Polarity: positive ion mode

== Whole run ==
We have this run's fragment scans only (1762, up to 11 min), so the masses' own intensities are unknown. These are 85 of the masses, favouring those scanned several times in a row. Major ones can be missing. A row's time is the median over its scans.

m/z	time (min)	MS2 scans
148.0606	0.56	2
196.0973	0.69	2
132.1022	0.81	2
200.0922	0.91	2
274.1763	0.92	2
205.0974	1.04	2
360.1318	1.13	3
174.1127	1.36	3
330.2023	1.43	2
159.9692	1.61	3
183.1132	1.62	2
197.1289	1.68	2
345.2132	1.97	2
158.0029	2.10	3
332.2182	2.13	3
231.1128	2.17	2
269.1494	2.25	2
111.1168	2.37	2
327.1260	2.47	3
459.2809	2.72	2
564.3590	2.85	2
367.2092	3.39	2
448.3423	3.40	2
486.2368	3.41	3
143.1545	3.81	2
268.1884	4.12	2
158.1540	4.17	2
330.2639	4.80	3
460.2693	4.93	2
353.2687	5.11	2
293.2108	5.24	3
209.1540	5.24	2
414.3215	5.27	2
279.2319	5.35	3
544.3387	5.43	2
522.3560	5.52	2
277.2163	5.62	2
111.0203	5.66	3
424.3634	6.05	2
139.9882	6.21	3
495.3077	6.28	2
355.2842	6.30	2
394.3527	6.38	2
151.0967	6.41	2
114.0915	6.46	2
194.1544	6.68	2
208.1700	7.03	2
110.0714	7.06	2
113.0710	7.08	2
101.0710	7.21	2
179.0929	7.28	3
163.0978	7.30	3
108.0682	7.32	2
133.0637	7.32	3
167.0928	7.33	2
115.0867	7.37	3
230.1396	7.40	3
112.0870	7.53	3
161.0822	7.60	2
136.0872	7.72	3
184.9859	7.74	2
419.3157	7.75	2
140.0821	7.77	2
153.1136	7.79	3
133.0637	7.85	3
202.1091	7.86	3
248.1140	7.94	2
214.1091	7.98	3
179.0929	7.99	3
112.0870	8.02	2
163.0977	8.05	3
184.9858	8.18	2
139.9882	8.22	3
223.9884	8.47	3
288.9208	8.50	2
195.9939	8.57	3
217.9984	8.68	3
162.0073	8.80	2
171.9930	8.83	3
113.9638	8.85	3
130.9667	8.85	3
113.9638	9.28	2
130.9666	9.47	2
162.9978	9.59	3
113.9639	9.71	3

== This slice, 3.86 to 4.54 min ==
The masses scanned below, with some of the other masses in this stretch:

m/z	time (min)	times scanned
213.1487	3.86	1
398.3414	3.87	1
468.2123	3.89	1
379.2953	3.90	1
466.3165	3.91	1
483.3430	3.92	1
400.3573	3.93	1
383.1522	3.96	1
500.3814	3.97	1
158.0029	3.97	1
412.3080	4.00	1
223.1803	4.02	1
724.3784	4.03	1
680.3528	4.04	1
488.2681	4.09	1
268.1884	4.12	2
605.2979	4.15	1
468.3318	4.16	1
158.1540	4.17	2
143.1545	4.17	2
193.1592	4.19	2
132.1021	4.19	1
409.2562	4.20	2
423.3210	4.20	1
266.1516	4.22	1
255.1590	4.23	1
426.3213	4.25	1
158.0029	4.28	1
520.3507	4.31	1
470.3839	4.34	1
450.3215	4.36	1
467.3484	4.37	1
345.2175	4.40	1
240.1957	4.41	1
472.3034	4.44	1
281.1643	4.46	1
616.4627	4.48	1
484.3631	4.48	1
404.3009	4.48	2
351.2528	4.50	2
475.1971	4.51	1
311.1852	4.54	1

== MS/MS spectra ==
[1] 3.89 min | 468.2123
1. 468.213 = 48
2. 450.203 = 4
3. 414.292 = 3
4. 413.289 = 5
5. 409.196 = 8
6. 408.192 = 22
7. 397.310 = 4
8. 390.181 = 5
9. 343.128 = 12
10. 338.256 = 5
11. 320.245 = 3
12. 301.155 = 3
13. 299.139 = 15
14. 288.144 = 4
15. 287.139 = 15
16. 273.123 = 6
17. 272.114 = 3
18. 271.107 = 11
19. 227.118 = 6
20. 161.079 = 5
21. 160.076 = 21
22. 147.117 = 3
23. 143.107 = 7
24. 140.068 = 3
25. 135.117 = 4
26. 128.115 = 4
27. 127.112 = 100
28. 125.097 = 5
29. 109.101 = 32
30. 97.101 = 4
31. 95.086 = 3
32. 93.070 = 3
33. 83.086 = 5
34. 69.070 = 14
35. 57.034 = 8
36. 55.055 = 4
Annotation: Ion formula probably C25H30N3O6+. This scan alone may not settle the call. Confidence 0.88.
Peak formulas, by exact mass: 468.213: C25H30N3O6+ (precursor); 408.192: C23H26N3O4+; 390.181: C23H24N3O3+; 299.139: C17H19N2O3+; 287.139: C16H19N2O3+; 273.123: C15H17N2O3+; 271.107: C15H15N2O3+; 227.118: C14H15N2O+; 160.076: C10H10NO+; 143.107: C8H15O2+; 127.112: C8H15O+; 125.097: C8H13O+; 109.101: C8H13+; 83.086: C6H11+; 69.070: C5H9+; 57.034: C3H5O+; 55.055: C4H7+

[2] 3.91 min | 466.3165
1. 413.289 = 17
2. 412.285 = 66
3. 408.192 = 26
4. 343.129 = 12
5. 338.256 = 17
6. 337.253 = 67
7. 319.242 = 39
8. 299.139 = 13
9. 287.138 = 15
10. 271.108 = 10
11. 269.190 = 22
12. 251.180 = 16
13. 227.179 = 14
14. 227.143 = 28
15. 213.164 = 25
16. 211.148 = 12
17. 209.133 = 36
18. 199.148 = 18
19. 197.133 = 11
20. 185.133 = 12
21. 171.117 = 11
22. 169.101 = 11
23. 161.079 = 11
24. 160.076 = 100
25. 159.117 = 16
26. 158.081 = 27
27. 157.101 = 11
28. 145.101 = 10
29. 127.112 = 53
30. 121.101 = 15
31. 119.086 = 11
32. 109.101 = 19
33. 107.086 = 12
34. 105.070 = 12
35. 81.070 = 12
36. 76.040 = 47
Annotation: [M+H]+ of C26H43NO6; best candidate, uncertain: glycocholic acid, CC(CCC(=O)NCC(=O)O)C1CCC2C3C(O)CC4CC(O)CCC4(C)C3CC(O)C12C. Confidence 0.66. Likely class: Steroids and steroid derivatives.
Peak formulas, by exact mass: 412.285: C26H38NO3+; 337.253: C24H33O+; 319.242: C24H31+; 251.180: C19H23+; 227.179: C17H23+; 227.143: C16H19O+; 213.164: C16H21+; 211.148: C16H19+; 209.133: C16H17+; 199.148: C15H19+; 197.133: C15H17+; 185.133: C14H17+; 171.117: C13H15+; 169.101: C13H13+; 160.076: C10H10NO+; 159.117: C12H15+; 158.081: C7H12NO3+; 157.101: C12H13+; 145.101: C11H13+; 127.112: C8H15O+; 121.101: C9H13+; 119.086: C9H11+; 109.101: C8H13+; 107.086: C8H11+; 105.070: C8H9+; 81.070: C6H9+; 76.040: C2H6NO2+
Ranked candidates for C26H43NO6 [M+H]+: glycocholic acid, CC(CCC(=O)NCC(=O)O)C1CCC2C3C(O)CC4CC(O)CCC4(C)C3CC(O)C12C: 0.66; CC(CCC(=O)NCC(=O)O)C1CCC2C3(O)CCC4CC(O)CCC4(C)C3CC(O)C12C: 0.08; other: 0.26

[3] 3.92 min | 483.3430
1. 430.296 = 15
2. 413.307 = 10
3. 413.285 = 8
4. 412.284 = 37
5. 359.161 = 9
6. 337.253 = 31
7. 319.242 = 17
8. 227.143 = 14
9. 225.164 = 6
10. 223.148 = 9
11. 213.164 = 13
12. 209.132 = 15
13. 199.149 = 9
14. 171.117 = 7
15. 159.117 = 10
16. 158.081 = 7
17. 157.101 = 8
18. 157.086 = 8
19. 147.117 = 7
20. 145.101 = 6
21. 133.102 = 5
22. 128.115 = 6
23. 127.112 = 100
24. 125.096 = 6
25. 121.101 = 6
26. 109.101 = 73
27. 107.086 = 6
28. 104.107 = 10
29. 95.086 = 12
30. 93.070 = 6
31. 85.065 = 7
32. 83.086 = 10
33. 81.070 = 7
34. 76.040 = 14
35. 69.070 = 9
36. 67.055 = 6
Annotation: Appears at about the same time as scan 2, and the two masses fit one molecule, C26H43NO6, as [M+H]+ there and [M+NH4]+ here. [M+NH4]+ of C26H43NO6: glycocholic acid, CC(CCC(=O)NCC(=O)O)C1CCC2C3C(O)CC4CC(O)CCC4(C)C3CC(O)C12C, or an isomer much like it. Confidence 0.97. Likely class: Steroids and steroid derivatives.
Peak formulas, by exact mass: 430.296: C26H40NO4+; 412.284: C26H38NO3+; 337.253: C24H33O+; 319.242: C24H31+; 227.143: C16H19O+; 225.164: C17H21+; 223.148: C17H19+; 213.164: C16H21+; 209.132: C16H17+; 199.149: C15H19+; 171.117: C13H15+; 159.117: C12H15+; 158.081: C7H12NO3+; 157.101: C12H13+; 157.086: C8H13O3+; 147.117: C11H15+; 145.101: C11H13+; 133.102: C10H13+; 127.112: C8H15O+; 125.096: C8H13O+; 121.101: C9H13+; 109.101: C8H13+; 107.086: C8H11+; 104.107: C5H14NO+; 95.086: C7H11+; 93.070: C7H9+; 85.065: C5H9O+; 83.086: C6H11+; 81.070: C6H9+; 76.040: C2H6NO2+; 69.070: C5H9+; 67.055: C5H7+
Ranked candidates for C26H43NO6 [M+NH4]+: glycocholic acid, CC(CCC(=O)NCC(=O)O)C1CCC2C3C(O)CC4CC(O)CCC4(C)C3CC(O)C12C: 0.48; CC(CCC(=O)NCC(=O)O)C1CCC2C3(O)CCC4CC(O)CCC4(C)C3CC(O)C12C: 0.07; CC(CCC(=O)NCC(=O)O)C1CCC2C3CC(O)C4C(O)CCCC4(C)C3CC(O)C12C: 0.03; other: 0.42

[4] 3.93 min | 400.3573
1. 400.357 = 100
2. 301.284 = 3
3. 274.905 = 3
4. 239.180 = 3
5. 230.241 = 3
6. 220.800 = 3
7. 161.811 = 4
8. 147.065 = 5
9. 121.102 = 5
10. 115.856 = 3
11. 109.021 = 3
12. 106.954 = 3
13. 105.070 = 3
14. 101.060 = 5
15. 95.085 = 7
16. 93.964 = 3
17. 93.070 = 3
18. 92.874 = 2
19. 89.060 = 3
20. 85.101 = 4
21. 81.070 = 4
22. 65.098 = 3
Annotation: Ion formula probably C27H46NO+. This scan alone may not settle the call.

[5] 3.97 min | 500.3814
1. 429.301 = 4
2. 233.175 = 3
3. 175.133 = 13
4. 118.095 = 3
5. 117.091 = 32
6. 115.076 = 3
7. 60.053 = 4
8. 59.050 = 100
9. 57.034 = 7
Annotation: [M+NH4]+ of C24H50O9, probably PPG (8), CC(O)COC(C)COC(C)COC(C)COC(C)COC(C)COC(C)COC(C)CO. Confidence 0.72. Likely class: Organooxygen compounds.
Peak formulas, by exact mass: 175.133: C9H19O3+; 117.091: C6H13O2+; 59.050: C3H7O+; 57.034: C3H5O+
Ranked candidates for C24H50O9 [M+NH4]+: PPG (8), CC(O)COC(C)COC(C)COC(C)COC(C)COC(C)COC(C)COC(C)CO: 0.72; CC(O)COC(C)COC(C)COC(C)COCC(C)OCC(C)OCC(C)OCC(C)O: 0.06; other: 0.22

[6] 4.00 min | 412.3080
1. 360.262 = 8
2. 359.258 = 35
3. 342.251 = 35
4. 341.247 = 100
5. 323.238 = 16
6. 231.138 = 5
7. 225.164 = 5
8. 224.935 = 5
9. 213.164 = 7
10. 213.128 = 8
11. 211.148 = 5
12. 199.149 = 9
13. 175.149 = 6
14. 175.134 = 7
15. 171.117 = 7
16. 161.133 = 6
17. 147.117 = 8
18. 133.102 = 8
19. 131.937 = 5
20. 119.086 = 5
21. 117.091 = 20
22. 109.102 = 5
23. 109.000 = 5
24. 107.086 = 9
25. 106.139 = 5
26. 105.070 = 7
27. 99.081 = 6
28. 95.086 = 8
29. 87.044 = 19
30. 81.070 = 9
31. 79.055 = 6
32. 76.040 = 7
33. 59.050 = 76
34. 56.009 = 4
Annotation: By mass alone: 171.117 C13H15+, 161.133 C12H17+, 147.117 C11H15+, 133.102 C10H13+, 119.086 C9H11+, 117.091 C6H13O2+, 107.086 C8H11+, 105.070 C8H9+, 99.081 C6H11O+, 95.086 C7H11+, 87.044 C4H7O2+, 81.070 C6H9+, 79.055 C6H7+, 76.040 C2H6NO2+, 59.050 C3H7O+.

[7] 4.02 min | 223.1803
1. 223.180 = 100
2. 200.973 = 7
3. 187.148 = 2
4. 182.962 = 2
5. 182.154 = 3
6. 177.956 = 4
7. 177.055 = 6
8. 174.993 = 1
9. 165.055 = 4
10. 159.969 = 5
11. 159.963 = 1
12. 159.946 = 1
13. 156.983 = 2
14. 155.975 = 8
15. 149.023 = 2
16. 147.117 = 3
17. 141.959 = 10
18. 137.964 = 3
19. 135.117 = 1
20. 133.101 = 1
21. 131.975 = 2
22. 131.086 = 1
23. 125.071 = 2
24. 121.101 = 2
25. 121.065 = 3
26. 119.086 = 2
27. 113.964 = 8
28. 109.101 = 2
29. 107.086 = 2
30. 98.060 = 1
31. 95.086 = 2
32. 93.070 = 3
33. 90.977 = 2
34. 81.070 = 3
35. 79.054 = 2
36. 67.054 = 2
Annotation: Ion formula probably C13H23N2O+. This spectrum alone may not be enough to confirm it.

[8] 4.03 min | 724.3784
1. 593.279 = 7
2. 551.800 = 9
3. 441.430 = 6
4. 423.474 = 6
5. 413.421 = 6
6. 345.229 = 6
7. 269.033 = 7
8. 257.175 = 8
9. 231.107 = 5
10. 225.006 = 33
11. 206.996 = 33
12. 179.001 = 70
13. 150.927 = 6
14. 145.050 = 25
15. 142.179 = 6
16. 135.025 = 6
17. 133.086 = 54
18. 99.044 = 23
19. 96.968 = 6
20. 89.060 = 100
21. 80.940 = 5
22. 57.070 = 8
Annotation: By mass alone: 145.050 C6H9O4+, 133.086 C6H13O3+, 99.044 C5H7O2+, 89.060 C4H9O2+, 57.070 C4H9+. Possible markers: 133.086 (polyethylene glycol unit), 89.060 (polyethylene glycol unit).

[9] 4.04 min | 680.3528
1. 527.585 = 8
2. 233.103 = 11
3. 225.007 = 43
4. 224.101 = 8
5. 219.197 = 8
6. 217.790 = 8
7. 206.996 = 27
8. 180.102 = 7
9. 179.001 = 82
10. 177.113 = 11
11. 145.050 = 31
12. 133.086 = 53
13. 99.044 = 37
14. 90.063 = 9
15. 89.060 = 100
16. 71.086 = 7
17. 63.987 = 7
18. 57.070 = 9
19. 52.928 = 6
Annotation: By mass alone: 145.050 C6H9O4+, 133.086 C6H13O3+, 99.044 C5H7O2+, 89.060 C4H9O2+, 71.086 C5H11+, 57.070 C4H9+. Possible markers: 133.086 (polyethylene glycol unit), 89.060 (polyethylene glycol unit).

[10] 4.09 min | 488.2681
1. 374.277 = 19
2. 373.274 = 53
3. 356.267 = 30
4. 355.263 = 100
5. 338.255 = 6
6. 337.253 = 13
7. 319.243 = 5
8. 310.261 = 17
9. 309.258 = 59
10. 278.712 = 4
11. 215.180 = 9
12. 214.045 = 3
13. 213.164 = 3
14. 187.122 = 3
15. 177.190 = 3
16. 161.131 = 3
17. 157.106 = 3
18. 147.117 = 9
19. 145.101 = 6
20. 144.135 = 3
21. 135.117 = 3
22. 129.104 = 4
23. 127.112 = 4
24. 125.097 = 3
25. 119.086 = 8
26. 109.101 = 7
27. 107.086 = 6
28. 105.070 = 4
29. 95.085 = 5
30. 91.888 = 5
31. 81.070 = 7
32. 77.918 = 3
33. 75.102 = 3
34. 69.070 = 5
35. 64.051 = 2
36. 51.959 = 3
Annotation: Likely formula C24H38O7S ([M+NH4]+, ion C24H42NO7S+).

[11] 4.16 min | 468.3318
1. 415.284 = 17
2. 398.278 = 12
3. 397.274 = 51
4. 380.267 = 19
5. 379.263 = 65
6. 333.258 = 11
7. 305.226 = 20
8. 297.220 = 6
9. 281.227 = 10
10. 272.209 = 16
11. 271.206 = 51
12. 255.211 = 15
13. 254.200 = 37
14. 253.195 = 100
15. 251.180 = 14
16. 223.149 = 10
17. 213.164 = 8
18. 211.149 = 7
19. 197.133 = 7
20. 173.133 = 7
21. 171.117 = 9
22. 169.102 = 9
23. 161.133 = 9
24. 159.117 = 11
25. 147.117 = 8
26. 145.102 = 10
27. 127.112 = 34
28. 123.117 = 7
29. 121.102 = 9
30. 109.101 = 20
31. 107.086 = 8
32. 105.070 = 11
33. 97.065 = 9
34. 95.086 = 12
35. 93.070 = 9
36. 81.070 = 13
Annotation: Likely formula C26H42O6 ([M+NH4]+, ion C26H46NO6+). Confidence 0.83. Likely class: Steroids and steroid derivatives.
Peak formulas, by exact mass: 415.284: C26H39O4+; 397.274: C26H37O3+; 379.263: C26H35O2+; 333.258: C25H33+; 305.226: C23H29+; 255.211: C19H27+; 253.195: C19H25+; 251.180: C19H23+; 223.149: C17H19+; 213.164: C16H21+; 211.149: C16H19+; 197.133: C15H17+; 173.133: C13H17+; 171.117: C13H15+; 169.102: C13H13+; 161.133: C12H17+; 159.117: C12H15+; 147.117: C11H15+; 145.102: C11H13+; 127.112: C8H15O+; 123.117: C9H15+; 121.102: C9H13+; 109.101: C8H13+; 107.086: C8H11+; 105.070: C8H9+; 97.065: C6H9O+; 95.086: C7H11+; 93.070: C7H9+; 81.070: C6H9+

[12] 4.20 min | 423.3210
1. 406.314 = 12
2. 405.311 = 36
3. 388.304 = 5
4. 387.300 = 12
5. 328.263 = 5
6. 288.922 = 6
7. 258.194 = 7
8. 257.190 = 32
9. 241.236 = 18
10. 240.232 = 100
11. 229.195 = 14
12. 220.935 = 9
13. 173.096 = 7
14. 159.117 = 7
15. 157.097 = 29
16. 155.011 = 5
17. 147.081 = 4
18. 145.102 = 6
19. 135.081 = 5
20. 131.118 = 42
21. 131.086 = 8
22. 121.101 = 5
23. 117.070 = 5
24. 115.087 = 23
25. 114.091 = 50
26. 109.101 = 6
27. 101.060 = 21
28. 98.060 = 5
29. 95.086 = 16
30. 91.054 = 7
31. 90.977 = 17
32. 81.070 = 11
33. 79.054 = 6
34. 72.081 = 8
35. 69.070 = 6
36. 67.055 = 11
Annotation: Likely formula C24H42N2O4 ([M+H]+, ion C24H43N2O4+). Confidence 0.84.
Peak formulas, by exact mass: 405.311: C24H41N2O3+; 328.263: C22H34NO+; 240.232: C15H30NO+; 229.195: C17H25+; 173.096: C12H13O+; 159.117: C12H15+; 157.097: C7H13N2O2+; 147.081: C10H11O+; 145.102: C11H13+; 135.081: C9H11O+; 131.118: C6H15N2O+; 131.086: C10H11+; 121.101: C9H13+; 117.070: C9H9+; 115.087: C5H11N2O+; 114.091: C6H12NO+; 109.101: C8H13+; 101.060: C5H9O2+; 98.060: C5H8NO+; 95.086: C7H11+; 91.054: C7H7+; 81.070: C6H9+; 79.054: C6H7+; 72.081: C4H10N+; 69.070: C5H9+; 67.055: C5H7+

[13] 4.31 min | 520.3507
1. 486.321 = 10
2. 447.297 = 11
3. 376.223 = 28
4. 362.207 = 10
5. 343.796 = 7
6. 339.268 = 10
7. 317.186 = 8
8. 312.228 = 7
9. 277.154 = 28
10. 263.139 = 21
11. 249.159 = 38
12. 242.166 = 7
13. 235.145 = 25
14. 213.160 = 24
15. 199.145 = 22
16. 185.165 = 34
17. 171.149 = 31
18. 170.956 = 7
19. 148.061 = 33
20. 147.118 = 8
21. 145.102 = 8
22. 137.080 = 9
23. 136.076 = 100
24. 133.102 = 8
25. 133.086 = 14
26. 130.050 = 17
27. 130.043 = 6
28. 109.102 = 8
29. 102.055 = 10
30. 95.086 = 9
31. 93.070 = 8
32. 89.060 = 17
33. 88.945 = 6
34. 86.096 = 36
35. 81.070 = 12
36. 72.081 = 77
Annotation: By mass alone: 171.149 C9H19N2O+, 148.061 C5H10NO4+, 136.076 C8H10NO+, 133.102 C10H13+, 133.086 C6H13O3+, 130.050 C5H8NO3+, 109.102 C8H13+, 102.055 C4H8NO2+, 95.086 C7H11+, 93.070 C7H9+, 89.060 C4H9O2+, 86.096 C5H12N+, 81.070 C6H9+, 72.081 C4H10N+. Possible markers: 136.076 (tyrosine immonium), 89.060 (polyethylene glycol unit), 86.096 (leucine or isoleucine immonium).

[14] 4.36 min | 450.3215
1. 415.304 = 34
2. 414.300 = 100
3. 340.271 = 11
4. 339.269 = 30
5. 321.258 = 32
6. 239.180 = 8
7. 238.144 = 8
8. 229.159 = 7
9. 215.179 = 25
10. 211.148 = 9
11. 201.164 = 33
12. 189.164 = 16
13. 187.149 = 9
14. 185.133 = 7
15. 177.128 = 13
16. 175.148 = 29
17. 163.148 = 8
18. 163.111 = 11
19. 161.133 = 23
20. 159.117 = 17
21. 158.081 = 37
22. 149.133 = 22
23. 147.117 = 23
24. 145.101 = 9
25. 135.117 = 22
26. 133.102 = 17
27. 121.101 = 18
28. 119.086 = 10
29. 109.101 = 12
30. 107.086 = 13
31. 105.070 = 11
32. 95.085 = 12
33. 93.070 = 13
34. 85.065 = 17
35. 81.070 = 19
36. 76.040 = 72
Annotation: [M+H]+, C26H43NO5, CC(CCC(=O)NCC(=O)O)C1CCC2C3C(O)CC4CC(O)CCC4(C)C3CCC12C, Glycoursodeoxycholic acid [level 2]. (Lipids and lipid-like molecules / Steroids and steroid derivatives).
Peak formulas, by exact mass: 414.300: C26H40NO3+; 339.269: C24H35O+; 321.258: C24H33+; 239.180: C18H23+; 238.144: C13H20NO3+; 229.159: C16H21O+; 215.179: C16H23+; 211.148: C16H19+; 201.164: C15H21+; 189.164: C14H21+; 187.149: C14H19+; 185.133: C14H17+; 177.128: C12H17O+; 175.148: C13H19+; 163.148: C12H19+; 163.111: C11H15O+; 161.133: C12H17+; 159.117: C12H15+; 158.081: C7H12NO3+ from *C(C)CCC(=O)NCC(=O)O; 149.133: C11H17+; 147.117: C11H15+; 145.101: C11H13+; 135.117: C10H15+; 133.102: C10H13+; 121.101: C9H13+; 119.086: C9H11+; 109.101: C8H13+; 107.086: C8H11+; 105.070: C8H9+; 95.085: C7H11+; 93.070: C7H9+; 85.065: C5H9O+; 81.070: C6H9+; 76.040: C2H6NO2+

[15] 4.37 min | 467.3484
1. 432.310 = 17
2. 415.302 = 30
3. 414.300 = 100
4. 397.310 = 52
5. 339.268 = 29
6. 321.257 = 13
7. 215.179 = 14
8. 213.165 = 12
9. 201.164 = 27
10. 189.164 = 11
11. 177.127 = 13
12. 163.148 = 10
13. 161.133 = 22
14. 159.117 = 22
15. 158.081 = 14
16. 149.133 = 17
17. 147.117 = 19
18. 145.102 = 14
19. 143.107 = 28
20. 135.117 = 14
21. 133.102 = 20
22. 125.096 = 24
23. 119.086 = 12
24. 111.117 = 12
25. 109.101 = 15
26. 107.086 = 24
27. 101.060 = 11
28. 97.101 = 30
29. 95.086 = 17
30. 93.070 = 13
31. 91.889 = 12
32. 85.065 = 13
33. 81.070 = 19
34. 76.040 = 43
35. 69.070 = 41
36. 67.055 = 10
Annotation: Elutes with scan 14, and together they fit one molecule, C26H43NO5, as [M+H]+ there and [M+NH4]+ here. [M+NH4]+ of C26H43NO5; probably Glycoursodeoxycholic acid, CC(CCC(=O)NCC(=O)O)C1CCC2C3C(O)CC4CC(O)CCC4(C)C3CCC12C or a near isomer. Confidence 0.78. Likely class: Steroids and steroid derivatives.
Peak formulas, by exact mass: 432.310: C26H42NO4+; 414.300: C26H40NO3+; 339.268: C24H35O+; 321.257: C24H33+; 215.179: C16H23+; 213.165: C16H21+; 201.164: C15H21+; 189.164: C14H21+; 177.127: C12H17O+; 163.148: C12H19+; 161.133: C12H17+; 159.117: C12H15+; 158.081: C7H12NO3+; 149.133: C11H17+; 147.117: C11H15+; 145.102: C11H13+; 143.107: C8H15O2+; 135.117: C10H15+; 133.102: C10H13+; 125.096: C8H13O+; 119.086: C9H11+; 111.117: C8H15+; 109.101: C8H13+; 107.086: C8H11+; 101.060: C5H9O2+; 97.101: C7H13+; 95.086: C7H11+; 93.070: C7H9+; 85.065: C5H9O+; 81.070: C6H9+; 76.040: C2H6NO2+; 69.070: C5H9+; 67.055: C5H7+

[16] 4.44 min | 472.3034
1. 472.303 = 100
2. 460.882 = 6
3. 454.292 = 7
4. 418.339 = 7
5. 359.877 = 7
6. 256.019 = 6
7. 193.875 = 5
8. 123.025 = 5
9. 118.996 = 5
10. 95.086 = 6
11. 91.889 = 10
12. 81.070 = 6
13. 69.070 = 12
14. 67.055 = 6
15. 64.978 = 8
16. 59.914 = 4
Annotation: Ion formula probably C26H43NNaO5+. This scan alone may not settle the call.

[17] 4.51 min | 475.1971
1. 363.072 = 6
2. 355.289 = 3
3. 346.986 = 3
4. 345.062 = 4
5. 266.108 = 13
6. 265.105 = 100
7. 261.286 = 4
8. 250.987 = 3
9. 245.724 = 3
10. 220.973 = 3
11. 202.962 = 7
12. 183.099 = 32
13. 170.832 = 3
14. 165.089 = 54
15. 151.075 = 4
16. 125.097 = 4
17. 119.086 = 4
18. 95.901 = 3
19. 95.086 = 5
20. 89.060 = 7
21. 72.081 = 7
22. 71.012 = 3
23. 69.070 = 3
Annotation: Likely formula C20H36O9S ([M+Na]+, ion C20H36NaO9S+). Confidence 0.84. Likely class: Fatty Acyls.
Peak formulas, by exact mass: 363.072: C12H20NaO9S+; 345.062: C12H18NaO8S+; 265.105: C12H18NaO5+; 202.962: C4H4NaO6S+; 183.099: C8H16NaO3+; 165.089: C8H14NaO2+; 95.086: C7H11+; 89.060: C4H9O2+

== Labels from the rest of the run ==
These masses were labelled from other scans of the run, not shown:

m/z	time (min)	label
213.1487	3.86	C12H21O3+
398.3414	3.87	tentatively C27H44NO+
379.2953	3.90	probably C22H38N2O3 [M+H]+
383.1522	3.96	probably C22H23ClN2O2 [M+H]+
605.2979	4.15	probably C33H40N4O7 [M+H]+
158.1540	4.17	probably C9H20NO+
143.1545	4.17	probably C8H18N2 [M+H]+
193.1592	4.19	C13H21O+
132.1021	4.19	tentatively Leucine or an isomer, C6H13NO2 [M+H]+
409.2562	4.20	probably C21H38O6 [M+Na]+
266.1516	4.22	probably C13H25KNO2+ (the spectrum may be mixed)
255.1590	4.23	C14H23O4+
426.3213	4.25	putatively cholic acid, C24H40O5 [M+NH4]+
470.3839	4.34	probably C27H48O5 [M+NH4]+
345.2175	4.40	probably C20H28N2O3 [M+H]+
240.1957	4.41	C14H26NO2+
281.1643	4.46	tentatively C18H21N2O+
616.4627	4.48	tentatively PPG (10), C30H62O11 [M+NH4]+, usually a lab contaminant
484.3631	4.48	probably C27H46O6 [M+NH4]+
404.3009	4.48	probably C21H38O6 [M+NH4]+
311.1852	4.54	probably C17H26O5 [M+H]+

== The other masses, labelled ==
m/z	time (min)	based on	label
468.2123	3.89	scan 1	tentatively C25H30N3O6+
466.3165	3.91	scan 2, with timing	probably [M+H]+ of the molecule that gives 483.3430 (glycocholic acid or an isomer)
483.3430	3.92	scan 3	glycocholic acid or an isomer, C26H43NO6 [M+NH4]+
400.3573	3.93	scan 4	tentatively C27H46NO+
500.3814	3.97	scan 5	likely PPG (8), C24H50O9 [M+NH4]+, usually a lab contaminant
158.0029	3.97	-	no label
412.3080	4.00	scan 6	no label
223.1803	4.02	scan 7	tentatively C13H23N2O+
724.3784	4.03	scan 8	no label
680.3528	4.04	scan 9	no label
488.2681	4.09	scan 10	probably C24H38O7S [M+NH4]+
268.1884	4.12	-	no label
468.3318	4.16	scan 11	probably C26H42O6 [M+NH4]+
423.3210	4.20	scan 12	probably C24H42N2O4 [M+H]+
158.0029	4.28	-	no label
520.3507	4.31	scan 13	no label
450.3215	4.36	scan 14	putatively Glycoursodeoxycholic acid, C26H43NO5 [M+H]+
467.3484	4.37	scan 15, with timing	probably [M+NH4]+ of the molecule that gives 450.3215 (putatively Glycoursodeoxycholic acid)
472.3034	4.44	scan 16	tentatively C26H43NNaO5+
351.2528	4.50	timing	probably [M+H-2H2O]+ of the molecule that gives 404.3009 (C21H38O6)
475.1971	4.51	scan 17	probably C20H36O9S [M+Na]+

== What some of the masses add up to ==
- At 3.92 min, 2 masses probably come from one molecule, glycocholic acid or an isomer (C26H43NO6): 483.3430 [M+NH4]+ and 466.3165 [M+H]+.
- At 4.36 min, 2 masses probably come from one molecule, putatively Glycoursodeoxycholic acid (C26H43NO5): 450.3215 [M+H]+ and 467.3484 [M+NH4]+.
- At 4.48 min, 2 masses probably come from one molecule, C21H38O6: 404.3009 [M+NH4]+ and 351.2528 [M+H-2H2O]+.